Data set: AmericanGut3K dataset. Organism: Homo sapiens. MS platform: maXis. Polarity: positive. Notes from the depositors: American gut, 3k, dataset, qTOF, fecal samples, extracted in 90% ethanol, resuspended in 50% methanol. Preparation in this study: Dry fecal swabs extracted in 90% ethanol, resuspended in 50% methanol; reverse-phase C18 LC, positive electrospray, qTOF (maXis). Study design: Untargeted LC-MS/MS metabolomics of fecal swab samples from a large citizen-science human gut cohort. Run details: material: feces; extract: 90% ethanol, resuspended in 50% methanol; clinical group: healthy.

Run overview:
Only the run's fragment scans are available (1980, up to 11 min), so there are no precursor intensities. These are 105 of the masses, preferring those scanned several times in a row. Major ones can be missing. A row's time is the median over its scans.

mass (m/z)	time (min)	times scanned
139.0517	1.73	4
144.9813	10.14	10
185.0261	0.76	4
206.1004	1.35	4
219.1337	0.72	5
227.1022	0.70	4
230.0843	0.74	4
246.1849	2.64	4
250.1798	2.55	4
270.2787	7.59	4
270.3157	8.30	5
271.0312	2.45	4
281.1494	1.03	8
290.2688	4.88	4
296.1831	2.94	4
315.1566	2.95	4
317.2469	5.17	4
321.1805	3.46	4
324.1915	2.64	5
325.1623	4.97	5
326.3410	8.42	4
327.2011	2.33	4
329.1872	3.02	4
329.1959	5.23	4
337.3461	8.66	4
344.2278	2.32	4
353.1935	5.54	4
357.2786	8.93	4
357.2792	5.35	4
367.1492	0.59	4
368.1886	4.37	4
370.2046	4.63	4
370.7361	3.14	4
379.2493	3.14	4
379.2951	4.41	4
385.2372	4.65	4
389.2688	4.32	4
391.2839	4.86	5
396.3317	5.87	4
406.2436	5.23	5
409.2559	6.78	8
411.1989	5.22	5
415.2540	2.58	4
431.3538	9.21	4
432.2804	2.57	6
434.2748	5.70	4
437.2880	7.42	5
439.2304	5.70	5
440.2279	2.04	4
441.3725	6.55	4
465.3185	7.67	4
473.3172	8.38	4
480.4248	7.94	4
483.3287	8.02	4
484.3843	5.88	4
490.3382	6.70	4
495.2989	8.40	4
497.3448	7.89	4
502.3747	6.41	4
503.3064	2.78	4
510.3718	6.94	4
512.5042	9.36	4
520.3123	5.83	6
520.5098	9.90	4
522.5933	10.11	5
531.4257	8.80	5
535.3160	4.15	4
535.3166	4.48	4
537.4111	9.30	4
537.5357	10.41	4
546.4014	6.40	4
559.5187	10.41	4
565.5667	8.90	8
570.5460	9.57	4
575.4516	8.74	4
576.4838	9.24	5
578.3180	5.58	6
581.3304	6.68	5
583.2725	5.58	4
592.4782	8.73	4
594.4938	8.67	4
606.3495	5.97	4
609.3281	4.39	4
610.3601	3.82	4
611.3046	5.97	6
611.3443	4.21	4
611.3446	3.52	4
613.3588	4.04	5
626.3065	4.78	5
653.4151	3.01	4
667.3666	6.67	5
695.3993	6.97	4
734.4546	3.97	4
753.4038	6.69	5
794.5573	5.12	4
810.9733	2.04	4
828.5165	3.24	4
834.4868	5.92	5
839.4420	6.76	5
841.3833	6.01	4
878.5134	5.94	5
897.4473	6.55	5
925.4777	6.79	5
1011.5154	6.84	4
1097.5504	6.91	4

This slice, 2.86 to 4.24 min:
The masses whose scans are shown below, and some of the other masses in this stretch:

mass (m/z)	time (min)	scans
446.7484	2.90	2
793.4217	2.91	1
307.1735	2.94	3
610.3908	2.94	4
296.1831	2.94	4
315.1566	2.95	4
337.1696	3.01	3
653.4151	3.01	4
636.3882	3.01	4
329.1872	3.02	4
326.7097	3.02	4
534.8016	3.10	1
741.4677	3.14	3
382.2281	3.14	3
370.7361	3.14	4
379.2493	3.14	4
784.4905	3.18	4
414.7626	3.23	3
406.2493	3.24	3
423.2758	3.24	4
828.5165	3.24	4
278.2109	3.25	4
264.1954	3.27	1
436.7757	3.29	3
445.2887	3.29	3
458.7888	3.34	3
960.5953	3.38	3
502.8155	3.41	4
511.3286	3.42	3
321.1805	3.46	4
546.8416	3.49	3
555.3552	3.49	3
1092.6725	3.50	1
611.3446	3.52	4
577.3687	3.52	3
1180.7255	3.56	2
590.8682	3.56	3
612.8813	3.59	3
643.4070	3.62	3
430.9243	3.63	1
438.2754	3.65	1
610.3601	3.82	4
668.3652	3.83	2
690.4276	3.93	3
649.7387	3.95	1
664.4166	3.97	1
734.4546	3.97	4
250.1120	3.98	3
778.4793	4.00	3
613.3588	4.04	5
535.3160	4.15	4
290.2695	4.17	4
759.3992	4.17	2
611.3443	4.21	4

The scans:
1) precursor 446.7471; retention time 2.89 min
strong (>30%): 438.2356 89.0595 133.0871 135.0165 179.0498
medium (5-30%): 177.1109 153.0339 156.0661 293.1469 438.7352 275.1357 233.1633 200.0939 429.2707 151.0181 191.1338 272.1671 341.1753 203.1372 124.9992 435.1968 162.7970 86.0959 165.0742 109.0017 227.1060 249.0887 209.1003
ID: By mass alone: 89.0595 C4H9O2+, 86.0959 C5H12N+. Often a marker: 89.0595 (polyethylene glycol unit); isomers are possible.

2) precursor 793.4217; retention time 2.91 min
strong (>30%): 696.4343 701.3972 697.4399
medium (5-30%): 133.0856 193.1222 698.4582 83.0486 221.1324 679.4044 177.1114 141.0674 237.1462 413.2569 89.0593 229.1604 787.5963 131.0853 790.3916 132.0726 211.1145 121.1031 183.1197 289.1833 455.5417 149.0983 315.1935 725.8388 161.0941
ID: By mass alone: 131.0853 C10H11+, 89.0593 C4H9O2+.

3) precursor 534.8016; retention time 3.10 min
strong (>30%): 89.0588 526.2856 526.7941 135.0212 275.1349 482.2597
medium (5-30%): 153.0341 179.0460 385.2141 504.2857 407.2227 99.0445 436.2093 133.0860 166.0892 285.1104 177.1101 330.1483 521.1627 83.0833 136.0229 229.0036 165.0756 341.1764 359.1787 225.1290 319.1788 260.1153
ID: By mass alone: 99.0445 C5H7O2+, 89.0588 C4H9O2+. Often a marker: 89.0588 (polyethylene glycol unit); isomers are possible.

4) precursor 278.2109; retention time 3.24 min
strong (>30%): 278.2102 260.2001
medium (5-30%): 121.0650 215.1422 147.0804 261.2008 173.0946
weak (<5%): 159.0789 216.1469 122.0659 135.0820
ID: Neutral formula C17H27NO2 ([M+H]+); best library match Venlafaxine, SMILES COc1ccc(C(CN(C)C)C2(O)CCCCC2)cc1.
Peaks: 121.0650 C8H9O+; 147.0804 C10H11O+; 215.1422 C15H19O+; 260.2001 C17H26NO+; 278.2102 precursor

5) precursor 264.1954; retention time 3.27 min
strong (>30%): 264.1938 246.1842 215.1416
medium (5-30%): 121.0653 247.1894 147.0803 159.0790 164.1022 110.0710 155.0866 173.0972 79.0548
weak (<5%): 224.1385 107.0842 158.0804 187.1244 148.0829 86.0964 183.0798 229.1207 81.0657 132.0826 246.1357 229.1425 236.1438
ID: Best ion formula, uncertain: C16H26NO2+. A better scan would help confirm this. Confidence 0.71.
Structure candidates for C16H25NO2 [M+H]+, most likely first: Lycodoline, CC1CC2CC(=O)C3CCCN4CCCC2(O)C34C1 0.06; Fawcettimine, CC1CC2CC(=O)C3CCCN4CCCC23C4(O)C1 0.06; not listed 0.88
Peaks: 79.0548 C6H7+; 86.0964 C5H12N+; 107.0842 C8H11+; 121.0653 C8H9O+; 147.0803 C10H11O+; 215.1416 C15H19O+; 246.1842 C16H24NO+; 264.1938 precursor

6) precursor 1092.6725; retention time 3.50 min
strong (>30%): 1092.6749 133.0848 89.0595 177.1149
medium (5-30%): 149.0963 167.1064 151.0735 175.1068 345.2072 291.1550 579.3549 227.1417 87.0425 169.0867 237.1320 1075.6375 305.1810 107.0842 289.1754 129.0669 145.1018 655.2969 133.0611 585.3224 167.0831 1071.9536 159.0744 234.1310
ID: Best ion formula, uncertain: C48H102NO25+. Confidence 0.75.
Peaks: 89.0595 C4H9O2+; 107.0842 C8H11+; 149.0963 C10H13O+; 167.1064 C10H15O2+; 227.1417 C16H19O+; 237.1320 C10H21O6+; 1075.6375 C48H99O25+; 1092.6749 precursor

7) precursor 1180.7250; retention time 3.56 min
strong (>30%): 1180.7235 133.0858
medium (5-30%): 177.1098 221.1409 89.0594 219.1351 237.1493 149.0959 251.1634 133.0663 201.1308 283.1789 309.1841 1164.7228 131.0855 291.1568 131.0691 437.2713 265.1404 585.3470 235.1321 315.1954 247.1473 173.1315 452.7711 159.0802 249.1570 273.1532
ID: By mass alone: 173.1315 C13H17+, 131.0855 C10H11+, 89.0594 C4H9O2+. Often a marker: 89.0594 (polyethylene glycol unit); isomers are possible.

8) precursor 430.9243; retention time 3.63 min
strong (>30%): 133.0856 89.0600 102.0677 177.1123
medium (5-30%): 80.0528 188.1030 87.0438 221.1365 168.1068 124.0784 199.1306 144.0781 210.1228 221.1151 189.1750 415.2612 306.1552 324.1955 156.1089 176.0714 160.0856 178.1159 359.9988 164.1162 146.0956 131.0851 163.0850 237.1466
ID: By mass alone: 146.0956 C10H12N+, 131.0851 C10H11+, 89.0600 C4H9O2+, 87.0438 C4H7O2+. Often a marker: 89.0600 (polyethylene glycol unit); isomers are possible.

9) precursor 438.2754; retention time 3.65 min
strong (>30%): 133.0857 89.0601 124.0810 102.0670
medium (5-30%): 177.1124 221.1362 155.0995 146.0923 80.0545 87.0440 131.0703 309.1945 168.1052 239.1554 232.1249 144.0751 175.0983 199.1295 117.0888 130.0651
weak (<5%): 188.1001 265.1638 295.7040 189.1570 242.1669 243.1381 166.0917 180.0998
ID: By mass alone: 131.0703 C6H11O3+, 130.0651 C9H8N+, 89.0601 C4H9O2+, 87.0440 C4H7O2+. Often a marker: 89.0601 (polyethylene glycol unit); isomers are possible.

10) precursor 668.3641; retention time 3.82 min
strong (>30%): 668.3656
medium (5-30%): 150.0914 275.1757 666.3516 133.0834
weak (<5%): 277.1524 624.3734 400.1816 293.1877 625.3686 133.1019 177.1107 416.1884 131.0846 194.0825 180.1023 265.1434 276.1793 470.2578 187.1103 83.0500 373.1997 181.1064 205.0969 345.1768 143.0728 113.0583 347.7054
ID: Mass differences fit CO2 to 624.3734. By mass alone: 150.0914 C9H12NO+, 131.0846 C10H11+.

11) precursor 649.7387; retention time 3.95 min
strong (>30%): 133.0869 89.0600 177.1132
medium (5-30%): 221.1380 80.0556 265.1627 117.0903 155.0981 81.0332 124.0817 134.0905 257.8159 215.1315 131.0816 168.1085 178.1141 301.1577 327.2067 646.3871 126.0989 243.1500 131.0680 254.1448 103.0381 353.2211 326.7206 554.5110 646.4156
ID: By mass alone: 103.0381 C4H7O3+, 89.0600 C4H9O2+. Often a marker: 89.0600 (polyethylene glycol unit); isomers are possible.

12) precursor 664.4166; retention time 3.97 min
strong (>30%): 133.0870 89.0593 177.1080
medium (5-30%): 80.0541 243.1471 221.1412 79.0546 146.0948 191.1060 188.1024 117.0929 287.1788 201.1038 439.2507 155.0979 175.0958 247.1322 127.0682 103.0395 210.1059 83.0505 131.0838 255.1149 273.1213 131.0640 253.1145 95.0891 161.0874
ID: By mass alone: 103.0395 C4H7O3+, 89.0593 C4H9O2+, 79.0546 C6H7+. Often a marker: 89.0593 (polyethylene glycol unit); isomers are possible.

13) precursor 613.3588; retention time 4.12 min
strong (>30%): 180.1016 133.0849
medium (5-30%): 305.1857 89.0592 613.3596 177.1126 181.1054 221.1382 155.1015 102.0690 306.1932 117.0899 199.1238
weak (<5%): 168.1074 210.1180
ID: Best ion formula, uncertain: C33H49N4O7+. A better scan would help confirm this. Confidence 0.76.
Peaks: 117.0899 C6H13O2+; 180.1016 C10H14NO2+; 305.1857 C17H25N2O3+; 613.3596 precursor

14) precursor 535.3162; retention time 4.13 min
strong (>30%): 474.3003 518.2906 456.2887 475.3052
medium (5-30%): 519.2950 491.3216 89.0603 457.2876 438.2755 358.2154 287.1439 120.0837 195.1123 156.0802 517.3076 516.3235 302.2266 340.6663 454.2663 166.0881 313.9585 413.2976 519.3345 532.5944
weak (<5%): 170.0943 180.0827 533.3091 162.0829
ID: Mass differences fit NH3 to 518.2906. By mass alone: 156.0802 C11H10N+, 89.0603 C4H9O2+. Candidate ion formulas, none certain: C24H47N4O7S+ 0.25; C27H48N2NaO5S+ 0.12.

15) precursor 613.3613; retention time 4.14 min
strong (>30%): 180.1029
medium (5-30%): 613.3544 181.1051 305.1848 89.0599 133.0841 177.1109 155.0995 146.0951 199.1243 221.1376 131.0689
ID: Best ion formula, uncertain: C33H49N4O7+. A better scan would help confirm this.

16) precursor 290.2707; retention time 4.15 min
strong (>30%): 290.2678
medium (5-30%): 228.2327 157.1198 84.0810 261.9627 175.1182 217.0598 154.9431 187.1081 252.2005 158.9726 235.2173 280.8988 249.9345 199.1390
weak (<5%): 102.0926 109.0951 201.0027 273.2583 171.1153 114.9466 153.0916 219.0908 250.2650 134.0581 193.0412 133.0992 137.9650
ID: Best ion formula, uncertain: C16H36NO3+. A better scan would help confirm this.

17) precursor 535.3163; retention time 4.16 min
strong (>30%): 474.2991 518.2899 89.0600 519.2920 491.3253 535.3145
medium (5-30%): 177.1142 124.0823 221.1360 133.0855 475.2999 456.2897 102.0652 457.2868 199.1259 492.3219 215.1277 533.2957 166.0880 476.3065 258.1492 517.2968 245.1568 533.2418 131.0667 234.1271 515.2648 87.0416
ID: Best ion formula, uncertain: C32H43N2O5+. Confidence 0.55.
Peaks: 215.1277 C11H19O4+; 234.1271 C17H16N+; 258.1492 C16H20NO2+; 456.2897 C31H38NO2+; 474.2991 C31H40NO3+; 491.3253 C31H43N2O3+; 518.2899 C32H40NO5+; 535.3145 precursor

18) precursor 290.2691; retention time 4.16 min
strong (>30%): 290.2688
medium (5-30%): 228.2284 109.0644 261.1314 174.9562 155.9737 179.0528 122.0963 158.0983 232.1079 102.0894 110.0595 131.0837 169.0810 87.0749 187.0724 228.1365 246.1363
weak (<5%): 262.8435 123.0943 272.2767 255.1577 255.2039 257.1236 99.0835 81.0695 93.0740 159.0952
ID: Best ion formula, uncertain: C16H36NO3+. A better scan would help confirm this.

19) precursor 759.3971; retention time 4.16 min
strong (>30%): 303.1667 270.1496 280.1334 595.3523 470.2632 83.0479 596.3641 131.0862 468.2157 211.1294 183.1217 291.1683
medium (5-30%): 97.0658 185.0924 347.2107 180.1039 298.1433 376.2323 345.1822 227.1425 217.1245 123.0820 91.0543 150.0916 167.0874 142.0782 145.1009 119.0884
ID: By mass alone: 150.0916 C9H12NO+, 145.1009 C11H13+, 131.0862 C10H11+, 91.0543 C7H7+. Often a marker: 91.0543 (benzyl or tropylium); isomers are possible.

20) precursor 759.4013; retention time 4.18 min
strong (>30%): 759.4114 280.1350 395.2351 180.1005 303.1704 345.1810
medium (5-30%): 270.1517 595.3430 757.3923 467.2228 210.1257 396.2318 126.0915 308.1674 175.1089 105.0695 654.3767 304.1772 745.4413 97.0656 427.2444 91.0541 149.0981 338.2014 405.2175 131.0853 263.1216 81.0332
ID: By mass alone: 131.0853 C10H11+, 126.0915 C7H12NO+, 105.0695 C8H9+, 97.0656 C6H9O+, 91.0541 C7H7+. Often a marker: 91.0541 (benzyl or tropylium); isomers are possible.

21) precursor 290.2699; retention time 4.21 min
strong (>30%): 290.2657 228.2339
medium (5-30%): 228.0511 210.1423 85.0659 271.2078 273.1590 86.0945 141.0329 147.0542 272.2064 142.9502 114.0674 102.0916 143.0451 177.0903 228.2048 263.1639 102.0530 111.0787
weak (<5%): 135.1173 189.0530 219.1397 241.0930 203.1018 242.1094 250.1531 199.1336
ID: By mass alone: 102.0916 C5H12NO+.

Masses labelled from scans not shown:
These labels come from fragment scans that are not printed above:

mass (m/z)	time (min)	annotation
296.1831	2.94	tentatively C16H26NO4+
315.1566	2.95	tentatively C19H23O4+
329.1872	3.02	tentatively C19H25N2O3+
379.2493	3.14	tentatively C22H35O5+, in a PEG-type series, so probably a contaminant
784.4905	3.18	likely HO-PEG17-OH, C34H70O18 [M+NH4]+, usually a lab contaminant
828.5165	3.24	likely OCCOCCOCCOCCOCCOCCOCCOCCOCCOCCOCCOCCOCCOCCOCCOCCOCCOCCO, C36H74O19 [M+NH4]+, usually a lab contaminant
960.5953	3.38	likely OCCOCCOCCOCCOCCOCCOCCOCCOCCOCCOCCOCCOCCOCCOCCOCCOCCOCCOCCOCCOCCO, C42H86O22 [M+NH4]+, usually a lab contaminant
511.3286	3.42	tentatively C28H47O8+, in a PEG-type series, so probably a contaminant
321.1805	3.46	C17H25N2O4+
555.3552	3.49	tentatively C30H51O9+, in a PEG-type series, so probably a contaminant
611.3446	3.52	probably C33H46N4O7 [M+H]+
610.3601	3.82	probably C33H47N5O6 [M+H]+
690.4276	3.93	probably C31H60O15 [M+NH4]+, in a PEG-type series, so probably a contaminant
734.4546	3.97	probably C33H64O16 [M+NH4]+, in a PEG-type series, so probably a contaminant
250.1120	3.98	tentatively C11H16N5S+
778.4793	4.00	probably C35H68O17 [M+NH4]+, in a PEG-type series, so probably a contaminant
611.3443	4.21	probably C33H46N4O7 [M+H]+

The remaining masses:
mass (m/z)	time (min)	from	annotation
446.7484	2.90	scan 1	unassigned
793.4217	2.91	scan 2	unassigned
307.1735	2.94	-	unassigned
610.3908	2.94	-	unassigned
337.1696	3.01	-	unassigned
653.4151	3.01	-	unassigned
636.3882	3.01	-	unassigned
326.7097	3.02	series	probably a PEG-type polymer or detergent, in a series with steps of C2H4O
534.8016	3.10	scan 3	unassigned
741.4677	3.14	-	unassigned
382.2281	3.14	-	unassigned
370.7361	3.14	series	probably a PEG-type polymer or detergent, in a series with steps of C2H4O
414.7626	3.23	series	probably a PEG-type polymer or detergent, in a series with steps of C2H4O
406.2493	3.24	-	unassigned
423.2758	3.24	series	probably a PEG-type polymer or detergent, in a series with steps of C2H4O
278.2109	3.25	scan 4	putatively Venlafaxine, C17H27NO2 [M+H]+
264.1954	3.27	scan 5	tentatively C16H26NO2+
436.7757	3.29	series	probably a PEG-type polymer or detergent, in a series with steps of C2H4O
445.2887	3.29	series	probably a PEG-type polymer or detergent, in a series with steps of C2H4O
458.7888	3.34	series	probably a PEG-type polymer or detergent, in a series with steps of C2H4O
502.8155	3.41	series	probably a PEG-type polymer or detergent, in a series with steps of C2H4O
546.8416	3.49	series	probably a PEG-type polymer or detergent, in a series with steps of C2H4O
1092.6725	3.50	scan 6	tentatively C48H102NO25+
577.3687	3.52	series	probably a PEG-type polymer or detergent, in a series with steps of C2H4O
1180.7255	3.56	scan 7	unassigned
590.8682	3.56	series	probably a PEG-type polymer or detergent, in a series with steps of C2H4O
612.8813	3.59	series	probably a PEG-type polymer or detergent, in a series with steps of C2H4O
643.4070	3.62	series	probably a PEG-type polymer or detergent, in a series with steps of C2H4O
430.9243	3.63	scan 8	unassigned
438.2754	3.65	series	probably a PEG-type polymer or detergent, in a series with steps of C2H4O
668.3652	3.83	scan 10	unassigned
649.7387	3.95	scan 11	unassigned
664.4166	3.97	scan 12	unassigned
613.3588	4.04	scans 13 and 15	tentatively C33H49N4O7+
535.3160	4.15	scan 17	tentatively C32H43N2O5+
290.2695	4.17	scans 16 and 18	tentatively C16H36NO3+
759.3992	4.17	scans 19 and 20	unassigned